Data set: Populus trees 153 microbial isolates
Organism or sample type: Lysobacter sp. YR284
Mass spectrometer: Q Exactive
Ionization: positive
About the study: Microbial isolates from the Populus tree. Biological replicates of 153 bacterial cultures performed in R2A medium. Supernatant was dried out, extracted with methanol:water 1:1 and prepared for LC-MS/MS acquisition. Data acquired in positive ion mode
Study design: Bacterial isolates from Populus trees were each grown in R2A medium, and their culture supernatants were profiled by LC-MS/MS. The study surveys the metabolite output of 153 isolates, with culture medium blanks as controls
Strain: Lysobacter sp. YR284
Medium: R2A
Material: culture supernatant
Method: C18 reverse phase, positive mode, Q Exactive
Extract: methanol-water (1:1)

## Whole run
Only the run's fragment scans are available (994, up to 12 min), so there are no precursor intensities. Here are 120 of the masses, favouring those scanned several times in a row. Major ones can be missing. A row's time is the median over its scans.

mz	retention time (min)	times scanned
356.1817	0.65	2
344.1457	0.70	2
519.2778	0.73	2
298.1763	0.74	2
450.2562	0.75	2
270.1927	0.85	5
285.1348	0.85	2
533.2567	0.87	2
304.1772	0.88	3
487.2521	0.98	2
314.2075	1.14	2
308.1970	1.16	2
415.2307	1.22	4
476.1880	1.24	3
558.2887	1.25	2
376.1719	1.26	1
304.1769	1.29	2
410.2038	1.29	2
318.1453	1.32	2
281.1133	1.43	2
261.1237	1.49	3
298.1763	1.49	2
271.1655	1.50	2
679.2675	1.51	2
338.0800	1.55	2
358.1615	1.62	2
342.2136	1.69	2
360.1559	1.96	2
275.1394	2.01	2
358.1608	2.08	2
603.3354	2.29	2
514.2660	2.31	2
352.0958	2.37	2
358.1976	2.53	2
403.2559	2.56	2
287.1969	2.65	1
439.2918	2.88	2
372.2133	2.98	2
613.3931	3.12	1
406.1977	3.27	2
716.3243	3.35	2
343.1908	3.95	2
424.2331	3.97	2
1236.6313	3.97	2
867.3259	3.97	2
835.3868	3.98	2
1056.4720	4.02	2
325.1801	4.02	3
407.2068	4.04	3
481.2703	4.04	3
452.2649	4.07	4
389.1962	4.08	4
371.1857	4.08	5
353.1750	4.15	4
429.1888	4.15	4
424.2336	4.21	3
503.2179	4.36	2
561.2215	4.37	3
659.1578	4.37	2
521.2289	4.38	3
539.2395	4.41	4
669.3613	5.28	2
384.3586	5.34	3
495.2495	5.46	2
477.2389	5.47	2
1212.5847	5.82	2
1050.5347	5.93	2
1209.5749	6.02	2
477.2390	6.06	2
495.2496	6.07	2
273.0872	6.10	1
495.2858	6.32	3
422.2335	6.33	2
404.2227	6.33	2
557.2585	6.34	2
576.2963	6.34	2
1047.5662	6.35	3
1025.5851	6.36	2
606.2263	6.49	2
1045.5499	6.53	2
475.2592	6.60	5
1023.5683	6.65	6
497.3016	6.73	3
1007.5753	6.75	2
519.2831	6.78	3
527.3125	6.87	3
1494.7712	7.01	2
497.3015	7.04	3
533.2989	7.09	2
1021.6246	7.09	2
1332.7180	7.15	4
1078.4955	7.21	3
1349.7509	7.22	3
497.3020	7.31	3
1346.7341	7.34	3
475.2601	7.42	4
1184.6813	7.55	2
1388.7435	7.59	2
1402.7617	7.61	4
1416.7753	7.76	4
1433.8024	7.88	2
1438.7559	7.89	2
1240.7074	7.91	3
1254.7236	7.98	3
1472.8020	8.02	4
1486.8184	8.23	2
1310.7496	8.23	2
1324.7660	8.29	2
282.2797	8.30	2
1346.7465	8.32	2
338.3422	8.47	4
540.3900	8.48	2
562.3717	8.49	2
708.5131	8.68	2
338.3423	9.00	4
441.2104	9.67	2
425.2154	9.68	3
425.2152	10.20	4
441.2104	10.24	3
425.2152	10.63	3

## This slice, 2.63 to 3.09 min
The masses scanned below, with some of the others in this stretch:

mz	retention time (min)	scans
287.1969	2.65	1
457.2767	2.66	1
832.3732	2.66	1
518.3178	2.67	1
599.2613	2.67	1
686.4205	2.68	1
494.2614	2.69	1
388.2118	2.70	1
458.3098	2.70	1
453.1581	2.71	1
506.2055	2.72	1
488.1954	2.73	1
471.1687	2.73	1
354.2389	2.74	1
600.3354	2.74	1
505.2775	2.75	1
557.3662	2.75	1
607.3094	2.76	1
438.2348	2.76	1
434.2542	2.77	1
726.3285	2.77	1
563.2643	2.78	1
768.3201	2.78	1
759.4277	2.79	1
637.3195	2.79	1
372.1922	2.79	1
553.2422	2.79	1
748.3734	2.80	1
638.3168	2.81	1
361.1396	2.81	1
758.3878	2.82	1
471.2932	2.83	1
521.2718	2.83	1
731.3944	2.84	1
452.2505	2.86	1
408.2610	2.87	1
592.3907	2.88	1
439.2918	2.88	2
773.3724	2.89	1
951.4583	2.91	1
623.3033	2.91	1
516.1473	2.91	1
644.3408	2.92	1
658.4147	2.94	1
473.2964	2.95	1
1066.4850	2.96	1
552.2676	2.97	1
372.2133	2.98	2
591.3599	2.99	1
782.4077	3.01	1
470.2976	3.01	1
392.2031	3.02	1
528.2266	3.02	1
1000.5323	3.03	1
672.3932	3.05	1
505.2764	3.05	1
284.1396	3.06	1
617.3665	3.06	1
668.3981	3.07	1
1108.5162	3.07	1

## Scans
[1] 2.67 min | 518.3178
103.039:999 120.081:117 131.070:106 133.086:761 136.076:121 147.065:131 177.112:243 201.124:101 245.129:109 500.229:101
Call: Ion C22H48NO12+, likely [M+NH4]+ of C22H44O12; structure open. Estimated probability 0.95.
Possible structures for C22H44O12 [M+NH4]+ (probability): CCOC(=O)COCCOCCOCCOCCOCCOCCOCCOCCOCCO (in silico) 0.12; something else 0.88
Peaks: 103.039 = C4H7O3+; 131.070 = C6H11O3+; 133.086 = C6H13O3+; 147.065 = C6H11O4+; 177.112 = C8H17O4+

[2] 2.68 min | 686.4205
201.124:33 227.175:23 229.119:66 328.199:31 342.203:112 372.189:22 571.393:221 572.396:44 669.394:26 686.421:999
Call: Best ion formula, uncertain: C30H56N9O9+. This ion alone may not settle the call. Estimated probability 0.76.
Peaks: 201.124 = C9H17N2O3+; 227.175 = C12H23N2O2+; 571.393 = C26H51N8O6+ (loss of C4H5NO3); 669.394 = C30H53N8O9+ (loss of NH3); 686.421 = precursor

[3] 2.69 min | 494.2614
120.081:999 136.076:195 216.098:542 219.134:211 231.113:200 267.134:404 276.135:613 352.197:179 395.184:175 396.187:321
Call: Ion C23H36N5O7+, likely [M+H]+ of C23H35N5O7; structure open. Estimated probability 0.94.
Peaks: 120.081 = C8H10N+; 136.076 = C8H10NO+; 216.098 = C8H14N3O4+; 219.134 = C9H19N2O4+; 231.113 = C13H15N2O2+; 267.134 = C13H19N2O4+; 276.135 = C14H18N3O3+; 352.197 = C16H26N5O4+ (loss of C7H10O3); 395.184 = C22H25N3O4+•; 396.187 = C17H26N5O6+ (loss of C6H10O)

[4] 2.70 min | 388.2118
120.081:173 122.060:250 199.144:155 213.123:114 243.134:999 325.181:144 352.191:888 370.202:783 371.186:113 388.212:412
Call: Best ion formula, uncertain: C22H30NO5+. Estimated probability 0.81.
Peaks: 120.081 = C8H10N+; 122.060 = C7H8NO+; 325.181 = C21H25O3+ (loss of CH5NO2); 352.191 = C22H26NO3+ (loss of 2 H2O); 370.202 = C22H28NO4+ (loss of H2O); 371.186 = C22H27O5+ (loss of NH3); 388.212 = precursor

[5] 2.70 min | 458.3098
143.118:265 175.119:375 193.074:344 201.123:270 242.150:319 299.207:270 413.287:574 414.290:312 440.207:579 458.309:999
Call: By mass alone: 143.118 C7H15N2O+.

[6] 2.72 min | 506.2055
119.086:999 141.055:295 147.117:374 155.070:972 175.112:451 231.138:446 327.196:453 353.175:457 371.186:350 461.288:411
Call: By mass alone: 155.070 C8H11O3+, 147.117 C11H15+, 141.055 C7H9O3+, 119.086 C9H11+.

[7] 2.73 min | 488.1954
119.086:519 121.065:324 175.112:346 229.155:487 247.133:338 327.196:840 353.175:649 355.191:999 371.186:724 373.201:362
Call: Best ion formula, uncertain: C22H34NO9S+. This ion alone may not settle the call. Estimated probability 0.70.
Peaks: 119.086 = C9H11+; 121.065 = C8H9O+; 175.112 = C12H15O+; 247.133 = C15H19O3+; 327.196 = C21H27O3+

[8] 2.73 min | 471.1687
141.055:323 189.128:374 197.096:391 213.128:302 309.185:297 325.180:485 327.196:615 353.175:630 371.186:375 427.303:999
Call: Ion C22H31O9S+, likely [M+H]+ of C22H30O9S; structure open. This ion alone may not settle the call. Estimated probability 0.74.
Peaks: 141.055 = C7H9O3+; 189.128 = C13H17O+; 197.096 = C14H13O+; 213.128 = C15H17O+; 309.185 = C21H25O2+; 325.180 = C21H25O3+; 327.196 = C21H27O3+ (loss of CH4O6S); 371.186 = C22H27O5+

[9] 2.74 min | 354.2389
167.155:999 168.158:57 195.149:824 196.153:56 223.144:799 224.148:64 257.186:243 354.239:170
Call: Ion C18H32N3O4+, likely [M+H]+ of C18H31N3O4; structure open. Estimated probability 0.92.
Peaks: 167.155 = C10H19N2+ (loss of C8H13NO4); 195.149 = C11H19N2O+ (loss of C7H13NO3); 223.144 = C12H19N2O2+ (loss of C6H13NO2); 257.186 = C13H25N2O3+ (loss of C5H7NO); 354.239 = precursor

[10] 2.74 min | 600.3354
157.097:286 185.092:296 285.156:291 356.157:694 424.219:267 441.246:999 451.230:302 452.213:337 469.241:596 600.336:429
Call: By mass alone: 157.097 C7H13N2O2+.

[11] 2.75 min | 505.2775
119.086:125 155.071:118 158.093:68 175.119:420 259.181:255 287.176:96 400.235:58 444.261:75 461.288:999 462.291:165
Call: Ion C24H37N6O6+, likely [M+H]+ of C24H36N6O6; structure open. Estimated probability 0.85.
Peaks: 119.086 = C9H11+; 155.071 = C8H11O3+; 158.093 = C6H12N3O2+; 175.119 = C6H15N4O2+; 259.181 = C16H23N2O+; 287.176 = C17H23N2O2+; 400.235 = C21H30N5O3+ (loss of C3H7NO3); 444.261 = C23H34N5O4+ (loss of CH3NO2); 461.288 = C23H37N6O4+ (loss of CO2)

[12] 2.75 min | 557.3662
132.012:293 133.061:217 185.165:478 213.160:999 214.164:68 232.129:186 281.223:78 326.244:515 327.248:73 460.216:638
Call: Ion C26H49N6O7+, likely [M+H]+ of C26H48N6O7; structure open. Estimated probability 0.98.
Peaks: 133.061 = C4H9N2O3+; 185.165 = C10H21N2O+; 213.160 = C11H21N2O2+; 232.129 = C9H18N3O4+; 281.223 = C16H29N2O2+; 326.244 = C17H32N3O3+

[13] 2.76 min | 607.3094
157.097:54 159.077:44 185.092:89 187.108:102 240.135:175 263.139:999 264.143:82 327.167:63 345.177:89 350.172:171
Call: Candidate ion formulas, none certain: C28H43N6O9+, score 0.18. By mass alone: 157.097 C7H13N2O2+.

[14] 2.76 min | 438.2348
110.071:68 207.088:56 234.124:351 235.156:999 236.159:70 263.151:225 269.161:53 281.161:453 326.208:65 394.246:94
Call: Best ion formula, uncertain: C20H32N5O6+. Estimated probability 0.64.
Peaks: 110.071 = C5H8N3+; 207.088 = C9H11N4O2+; 234.124 = C12H16N3O2+; 235.156 = C12H19N4O+; 263.151 = C13H19N4O2+ (loss of C7H13NO4); 269.161 = C12H21N4O3+ (loss of C8H11NO3); 281.161 = C13H21N4O3+ (loss of C7H11NO3); 326.208 = C16H28N3O4+ (loss of C4H4N2O2); 394.246 = C19H32N5O4+ (loss of CO2)

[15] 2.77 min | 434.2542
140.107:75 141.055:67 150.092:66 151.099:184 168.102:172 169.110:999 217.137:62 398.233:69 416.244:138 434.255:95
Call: Best ion formula, uncertain: C24H36NO6+. Estimated probability 0.72.
Peaks: 140.107 = C8H14NO+; 141.055 = C7H9O3+; 150.092 = C9H12NO+; 151.099 = C9H13NO+•; 168.102 = C9H14NO2+; 398.233 = C24H32NO4+ (loss of 2 H2O); 416.244 = C24H34NO5+ (loss of H2O); 434.255 = precursor

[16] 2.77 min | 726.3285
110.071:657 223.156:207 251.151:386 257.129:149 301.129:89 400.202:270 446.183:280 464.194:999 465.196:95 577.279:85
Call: Ion C35H48N7O8S+, likely [M+H]+ of C35H47N7O8S; structure open. Estimated probability 0.99.
Peaks: 110.071 = C5H8N3+; 223.156 = C11H19N4O+; 251.151 = C12H19N4O2+

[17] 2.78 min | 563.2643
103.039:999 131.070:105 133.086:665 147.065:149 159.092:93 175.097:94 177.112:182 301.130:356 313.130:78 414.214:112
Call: By mass alone: 159.092 C10H11N2+, 147.065 C6H11O4+, 133.086 C6H13O3+, 131.070 C6H11O3+, 103.039 C4H7O3+. Often a marker: 133.086 (polyethylene glycol unit); isomers are possible.

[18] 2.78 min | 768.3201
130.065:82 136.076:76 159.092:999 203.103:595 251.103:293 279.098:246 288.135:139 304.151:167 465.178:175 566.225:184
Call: Ion C36H46N7O12+, likely [M+H]+ of C36H45N7O12; structure open. Estimated probability 1.00. Likely class: Polypeptides.
Possible structures for C36H45N7O12 [M+H]+ (probability): CC(O)C(NC(=O)C(Cc1c[nH]c2ccccc12)NC(=O)C(Cc1ccc(O)cc1)NC(=O)C(N)CC(=O)O)C(=O)N1CCCC1C(=O)NC(CO)C(=O)O (in silico) 0.10; something else 0.90
Peaks: 130.065 = C9H8N+; 136.076 = C8H10NO+; 159.092 = C10H11N2+; 203.103 = C8H15N2O4+; 251.103 = C12H15N2O4+; 279.098 = C13H15N2O5+; 288.135 = C15H18N3O3+

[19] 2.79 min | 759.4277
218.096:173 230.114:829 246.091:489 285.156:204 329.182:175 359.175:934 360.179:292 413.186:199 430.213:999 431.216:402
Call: Unknown.

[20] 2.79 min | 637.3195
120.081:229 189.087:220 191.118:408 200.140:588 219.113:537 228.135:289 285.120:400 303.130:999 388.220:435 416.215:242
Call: Best ion formula, uncertain: C29H45N6O10+. Estimated probability 0.66.
Possible structures for C29H44N6O10 [M+H]+ (probability): CC(C)CC(NC(=O)C(Cc1ccccc1)NC(=O)C(C)NC(=O)C(C)NC(=O)C(NC(=O)C(N)CC(=O)O)C(C)O)C(=O)O 0.04; CC(C)CC(NC(=O)C(Cc1ccccc1)NC(=O)C(C)NC(=O)C(C)NC(=O)C(CC(=O)O)NC(=O)C(N)CCO)C(=O)O 0.04; CNC(C)(C)C(=O)NC(CCC(=O)O)C(=O)NCC(=O)NC(C(=O)NC(Cc1ccccc1)C(=O)NC(C=O)C(C)O)C(C)O 0.03; something else 0.89
Peaks: 120.081 = C8H10N+; 189.087 = C7H13N2O4+; 191.118 = C11H15N2O+; 200.140 = C9H18N3O2+; 219.113 = C12H15N2O2+; 228.135 = C10H18N3O3+; 285.120 = C11H17N4O5+; 303.130 = C11H19N4O6+; 388.220 = C16H30N5O6+; 416.215 = C17H30N5O7+

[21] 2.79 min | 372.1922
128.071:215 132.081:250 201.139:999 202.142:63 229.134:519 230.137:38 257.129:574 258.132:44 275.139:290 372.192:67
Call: Ion C20H26N3O4+, likely [M+H]+ of C20H25N3O4; structure open. Estimated probability 0.98.
Peaks: 128.071 = C6H10NO2+; 132.081 = C9H10N+; 201.139 = C13H17N2+ (loss of C7H9NO4); 229.134 = C14H17N2O+ (loss of C6H9NO3); 257.129 = C15H17N2O2+ (loss of C5H9NO2); 275.139 = C15H19N2O3+ (loss of C5H7NO); 372.192 = precursor

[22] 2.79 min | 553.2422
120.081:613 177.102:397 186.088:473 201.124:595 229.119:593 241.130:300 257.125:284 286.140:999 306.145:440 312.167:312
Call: By mass alone: 120.081 C8H10N+. Often a marker: 120.081 (phenylalanine immonium); isomers are possible.

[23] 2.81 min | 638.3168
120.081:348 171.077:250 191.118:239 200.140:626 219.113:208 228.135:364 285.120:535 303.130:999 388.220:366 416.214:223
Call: By mass alone: 171.077 C7H11N2O3+, 120.081 C8H10N+. Often a marker: 120.081 (phenylalanine immonium); isomers are possible.

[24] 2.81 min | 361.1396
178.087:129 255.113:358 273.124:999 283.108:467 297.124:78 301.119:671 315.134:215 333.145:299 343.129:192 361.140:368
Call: Ion C18H21N2O6+, likely [M+H]+ of C18H20N2O6; structure open. Estimated probability 0.96.
Possible structures for C18H20N2O6 [M+H]+ (probability): CC1=C(CCC(=O)O)C(=Cc2[nH]c(C=O)c(C)c2CCC(=O)O)NC1=O (in silico) 0.09; Cc1c(-c2[nH]c(C=O)c(CCC(=O)O)c2C)[nH]c(C=O)c1CCC(=O)O (in silico) 0.03; Cc1c(C=O)[nH]c(-c2[nH]c(C=O)c(C)c2CCC(=O)O)c1CCC(=O)O (in silico) 0.03; something else 0.85
Peaks: 178.087 = C10H12NO2+ (loss of C8H9NO4); 255.113 = C15H15N2O2+ (loss of C3H6O4); 273.124 = C15H17N2O3+ (loss of C3H4O3); 283.108 = C16H15N2O3+ (loss of C2H6O3); 297.124 = C17H17N2O3+ (loss of CH2O2 + H2O); 301.119 = C16H17N2O4+ (loss of C2H4O2); 315.134 = C17H19N2O4+ (loss of CH2O2); 333.145 = C17H21N2O5+ (loss of CO); 343.129 = C18H19N2O5+ (loss of H2O); 361.140 = precursor

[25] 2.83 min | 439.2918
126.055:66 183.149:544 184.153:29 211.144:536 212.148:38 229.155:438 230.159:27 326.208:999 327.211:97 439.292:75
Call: Ion C22H39N4O5+, likely [M+H]+ of C22H38N4O5; structure open. Estimated probability 1.00.
Possible structures for C22H38N4O5 [M+H]+ (probability): CC(C)CC(N)C(=O)N1CCCC1C(=O)N1CCCC1C(=O)NC(CC(C)C)C(=O)O 0.09; CCC(C)C(N)C(=O)N1CCCC1C(=O)N1CCCC1C(=O)NC(CC(C)C)C(=O)O (in silico) 0.07; CCC(C)C(NC(=O)C1CCCN1C(=O)C1CCCN1C(=O)C(N)CC(C)C)C(=O)O (in silico) 0.04; CCC(C)C(N)C(=O)N1CCCC1C(=O)N1CCCC1C(=O)NC(C(=O)O)C(C)CC (in silico) 0.04; something else 0.76
Peaks: 126.055 = C6H8NO2+; 183.149 = C10H19N2O+; 211.144 = C11H19N2O2+; 229.155 = C11H21N2O3+; 326.208 = C16H28N3O4+ (loss of C6H11NO); 439.292 = precursor

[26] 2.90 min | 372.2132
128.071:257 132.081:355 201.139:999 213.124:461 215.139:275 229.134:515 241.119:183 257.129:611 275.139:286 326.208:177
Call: Ion C17H30N3O6+, likely [M+H]+ of C17H29N3O6; structure open. Estimated probability 0.95.
Peaks: 128.071 = C6H10NO2+; 132.081 = C9H10N+; 201.139 = C13H17N2+; 213.124 = C10H17N2O3+ (loss of C7H13NO3); 215.139 = C10H19N2O3+ (loss of C7H11NO3); 229.134 = C14H17N2O+; 241.119 = C11H17N2O4+ (loss of C6H13NO2); 257.129 = C15H17N2O2+; 275.139 = C15H19N2O3+; 326.208 = C16H28N3O4+ (loss of CH2O2)

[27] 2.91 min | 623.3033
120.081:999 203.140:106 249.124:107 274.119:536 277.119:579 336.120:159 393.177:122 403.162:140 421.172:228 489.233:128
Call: Ion C28H43N6O10+, likely [M+H]+ of C28H42N6O10; structure open. Estimated probability 0.89.
Peaks: 120.081 = C8H10N+; 203.140 = C9H19N2O3+; 249.124 = C13H17N2O3+; 274.119 = C14H16N3O3+; 336.120 = C15H18N3O6+; 403.162 = C19H23N4O6+; 421.172 = C19H25N4O7+

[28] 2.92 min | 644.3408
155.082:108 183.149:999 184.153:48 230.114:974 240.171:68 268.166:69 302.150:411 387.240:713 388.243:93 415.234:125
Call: Ion C31H46N7O8+, likely [M+H]+ of C31H45N7O8; structure open. Estimated probability 0.98.
Peaks: 155.082 = C7H11N2O2+; 183.149 = C10H19N2O+; 230.114 = C9H16N3O4+; 240.171 = C12H22N3O2+; 268.166 = C13H22N3O3+; 302.150 = C16H20N3O3+

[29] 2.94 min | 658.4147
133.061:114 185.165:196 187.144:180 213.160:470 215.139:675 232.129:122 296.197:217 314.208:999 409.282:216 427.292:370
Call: Ion C30H56N7O9+, likely [M+H]+ of C30H55N7O9; structure open. Estimated probability 1.00.
Peaks: 133.061 = C4H9N2O3+; 185.165 = C10H21N2O+; 187.144 = C9H19N2O2+; 213.160 = C11H21N2O2+; 215.139 = C10H19N2O3+; 232.129 = C9H18N3O4+; 296.197 = C15H26N3O3+; 314.208 = C15H28N3O4+

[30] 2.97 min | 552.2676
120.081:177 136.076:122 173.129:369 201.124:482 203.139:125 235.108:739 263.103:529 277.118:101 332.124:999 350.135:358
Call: Ion C25H38N5O9+, likely [M+H]+ of C25H37N5O9; structure open. Estimated probability 1.00.
Peaks: 120.081 = C8H10N+; 136.076 = C8H10NO+; 173.129 = C8H17N2O2+; 201.124 = C9H17N2O3+; 203.139 = C9H19N2O3+; 235.108 = C12H15N2O3+; 263.103 = C13H15N2O4+; 277.118 = C14H17N2O4+; 332.124 = C16H18N3O5+; 350.135 = C16H20N3O6+

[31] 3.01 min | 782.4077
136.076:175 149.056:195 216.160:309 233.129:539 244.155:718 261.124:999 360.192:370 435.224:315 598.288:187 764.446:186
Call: Best ion formula, uncertain: C39H56N7O10+. Estimated probability 0.60.
Peaks: 136.076 = C8H10NO+; 149.056 = C4H9N2O4+; 216.160 = C11H22NO3+; 233.129 = C13H17N2O2+; 244.155 = C12H22NO4+; 261.124 = C14H17N2O3+; 598.288 = C30H40N5O8+ (loss of C9H16N2O2)

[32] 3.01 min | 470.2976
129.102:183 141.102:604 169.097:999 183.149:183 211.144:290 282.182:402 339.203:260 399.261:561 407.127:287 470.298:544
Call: Ion C22H40N5O6+, likely [M+H]+ of C22H39N5O6; structure open. Estimated probability 0.98. Likely class: Polypeptides.
Peaks: 129.102 = C6H13N2O+; 141.102 = C7H13N2O+; 169.097 = C8H13N2O2+; 183.149 = C10H19N2O+; 211.144 = C11H19N2O2+; 282.182 = C14H24N3O3+ (loss of C8H16N2O3); 339.203 = C16H27N4O4+ (loss of C6H13NO2); 399.261 = C19H35N4O5+ (loss of C3H5NO); 470.298 = precursor

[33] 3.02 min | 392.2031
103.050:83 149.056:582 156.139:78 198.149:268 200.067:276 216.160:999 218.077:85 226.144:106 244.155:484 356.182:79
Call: By mass alone: 156.139 C9H18NO+, 103.050 C3H7N2O2+.

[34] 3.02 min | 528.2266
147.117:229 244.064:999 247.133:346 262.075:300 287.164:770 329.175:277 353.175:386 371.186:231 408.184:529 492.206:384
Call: Best ion formula, uncertain: C25H38NO9S+. Estimated probability 0.56.
Peaks: 147.117 = C11H15+; 244.064 = C10H14NO4S+; 247.133 = C15H19O3+; 262.075 = C10H16NO5S+; 287.164 = C18H23O3+; 329.175 = C20H25O4+ (loss of C5H13NO5S); 353.175 = C22H25O4+; 371.186 = C22H27O5+; 408.184 = C21H30NO5S+ (loss of C4H8O4); 492.206 = C25H34NO7S+ (loss of 2 H2O)

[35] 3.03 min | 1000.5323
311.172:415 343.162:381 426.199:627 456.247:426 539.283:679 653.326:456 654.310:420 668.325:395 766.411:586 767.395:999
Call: Not annotated.

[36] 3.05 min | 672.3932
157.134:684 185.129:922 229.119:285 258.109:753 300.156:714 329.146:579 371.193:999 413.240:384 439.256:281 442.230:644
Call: Best ion formula, uncertain: C30H54N7O10+. Estimated probability 0.60.
Peaks: 157.134 = C8H17N2O+; 185.129 = C9H17N2O2+; 229.119 = C10H17N2O4+; 258.109 = C10H16N3O5+; 329.146 = C13H21N4O6+; 371.193 = C16H27N4O6+; 413.240 = C19H33N4O6+; 442.230 = C19H32N5O7+

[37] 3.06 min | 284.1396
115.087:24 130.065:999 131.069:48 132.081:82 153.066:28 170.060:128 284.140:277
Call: C16H17N3O2, seen as [M+H]+. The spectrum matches cyclo(L-Trp-L-Pro), O=C1NC(Cc2c[nH]c3ccccc23)C(=O)N2CCCC12 (MSI level 2).
Peaks: 115.087 = C5H11N2O+ (loss of C11H7NO); 130.065 = C9H8N+ indolylmethyl (quinolinium); 132.081 = C9H10N+ from *Cc1c[nH]c2ccccc12; 153.066 = C7H9N2O2+ from *C1NC(=O)C2CCCN2C1=O; 170.060 = C11H8NO+ (loss of C5H10N2O); 284.140 = precursor

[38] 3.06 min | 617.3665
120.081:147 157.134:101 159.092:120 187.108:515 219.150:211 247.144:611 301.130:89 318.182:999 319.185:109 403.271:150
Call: Best ion formula, uncertain: C31H49N6O7+. Estimated probability 0.57.
Possible structures for C31H48N6O7 [M+H]+ (probability): CC(C)CC(NC(=O)C(C)NC(=O)C(C)NC(=O)C(NC(=O)C(N)Cc1ccccc1)C(C)C)C(=O)N1CCCC1C(=O)O (in silico) 0.08; CC(C)CC(NC(=O)C1CCCN1)C(=O)NC(C)C(=O)NC(Cc1ccccc1)C(=O)NC(C(=O)NC(C)C(=O)O)C(C)C 0.04; CCC(C)C(NC(=O)C(C)N)C(=O)NCC(=O)NC(Cc1ccccc1)C(=O)NC(C(=O)NCC(=O)OC1CCC1)C(C)C 0.03; something else 0.85
Peaks: 120.081 = C8H10N+; 157.134 = C8H17N2O+; 159.092 = C10H11N2+; 187.108 = C8H15N2O3+; 219.150 = C13H19N2O+; 247.144 = C14H19N2O2+; 301.130 = C15H17N4O3+; 318.182 = C17H24N3O3+; 403.271 = C22H35N4O3+

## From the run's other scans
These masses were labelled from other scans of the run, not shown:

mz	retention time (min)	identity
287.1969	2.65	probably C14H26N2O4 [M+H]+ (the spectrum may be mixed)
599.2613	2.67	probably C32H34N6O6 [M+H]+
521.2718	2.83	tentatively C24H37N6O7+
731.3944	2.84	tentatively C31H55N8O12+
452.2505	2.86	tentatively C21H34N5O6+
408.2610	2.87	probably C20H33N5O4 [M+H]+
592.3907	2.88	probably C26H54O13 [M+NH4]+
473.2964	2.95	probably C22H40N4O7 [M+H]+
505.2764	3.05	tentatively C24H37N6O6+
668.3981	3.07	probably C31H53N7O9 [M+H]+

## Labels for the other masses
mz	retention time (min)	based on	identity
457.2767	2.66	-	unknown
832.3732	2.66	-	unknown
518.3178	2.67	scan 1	probably C22H44O12 [M+NH4]+, in a PEG-type series, so probably a contaminant
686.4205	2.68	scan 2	tentatively C30H56N9O9+
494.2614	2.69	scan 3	probably C23H35N5O7 [M+H]+
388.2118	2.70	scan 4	tentatively C22H30NO5+
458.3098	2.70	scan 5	unknown
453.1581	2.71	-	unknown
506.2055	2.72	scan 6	unknown
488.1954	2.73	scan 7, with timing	probably [M+NH4]+ of the molecule that gives 471.1687 (C22H30O9S)
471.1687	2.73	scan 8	probably C22H30O9S [M+H]+
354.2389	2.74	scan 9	probably C18H31N3O4 [M+H]+
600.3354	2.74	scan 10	unknown
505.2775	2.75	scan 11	probably C24H36N6O6 [M+H]+
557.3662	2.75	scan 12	probably C26H48N6O7 [M+H]+
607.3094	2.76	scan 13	unknown
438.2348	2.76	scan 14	tentatively C20H32N5O6+
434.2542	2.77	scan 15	tentatively C24H36NO6+
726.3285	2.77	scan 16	probably C35H47N7O8S [M+H]+
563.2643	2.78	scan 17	unknown
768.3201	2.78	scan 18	probably C36H45N7O12 [M+H]+
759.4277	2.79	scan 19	unknown
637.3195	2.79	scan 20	tentatively C29H45N6O10+
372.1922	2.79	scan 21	probably C20H25N3O4 [M+H]+
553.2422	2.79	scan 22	unknown
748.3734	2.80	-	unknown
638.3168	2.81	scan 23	unknown
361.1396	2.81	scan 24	probably C18H20N2O6 [M+H]+
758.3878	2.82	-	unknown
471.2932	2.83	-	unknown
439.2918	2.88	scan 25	probably C22H38N4O5 [M+H]+
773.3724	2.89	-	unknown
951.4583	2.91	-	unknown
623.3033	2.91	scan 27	probably C28H42N6O10 [M+H]+
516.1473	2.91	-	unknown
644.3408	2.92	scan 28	probably C31H45N7O8 [M+H]+
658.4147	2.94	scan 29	probably C30H55N7O9 [M+H]+
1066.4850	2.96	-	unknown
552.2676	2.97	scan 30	probably C25H37N5O9 [M+H]+
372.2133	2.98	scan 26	probably C17H29N3O6 [M+H]+
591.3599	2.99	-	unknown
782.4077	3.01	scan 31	tentatively C39H56N7O10+
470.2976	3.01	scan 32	probably C22H39N5O6 [M+H]+
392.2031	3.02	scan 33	unknown
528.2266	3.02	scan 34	tentatively C25H38NO9S+
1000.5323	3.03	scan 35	unknown
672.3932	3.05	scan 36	tentatively C30H54N7O10+
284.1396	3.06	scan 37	putatively cyclo(L-Trp-L-Pro), C16H17N3O2 [M+H]+
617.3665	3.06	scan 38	tentatively C31H49N6O7+
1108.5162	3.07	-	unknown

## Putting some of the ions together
- At 2.73 min, 2 masses probably come from one molecule, C22H30O9S: 471.1687 [M+H]+ and 488.1954 [M+NH4]+.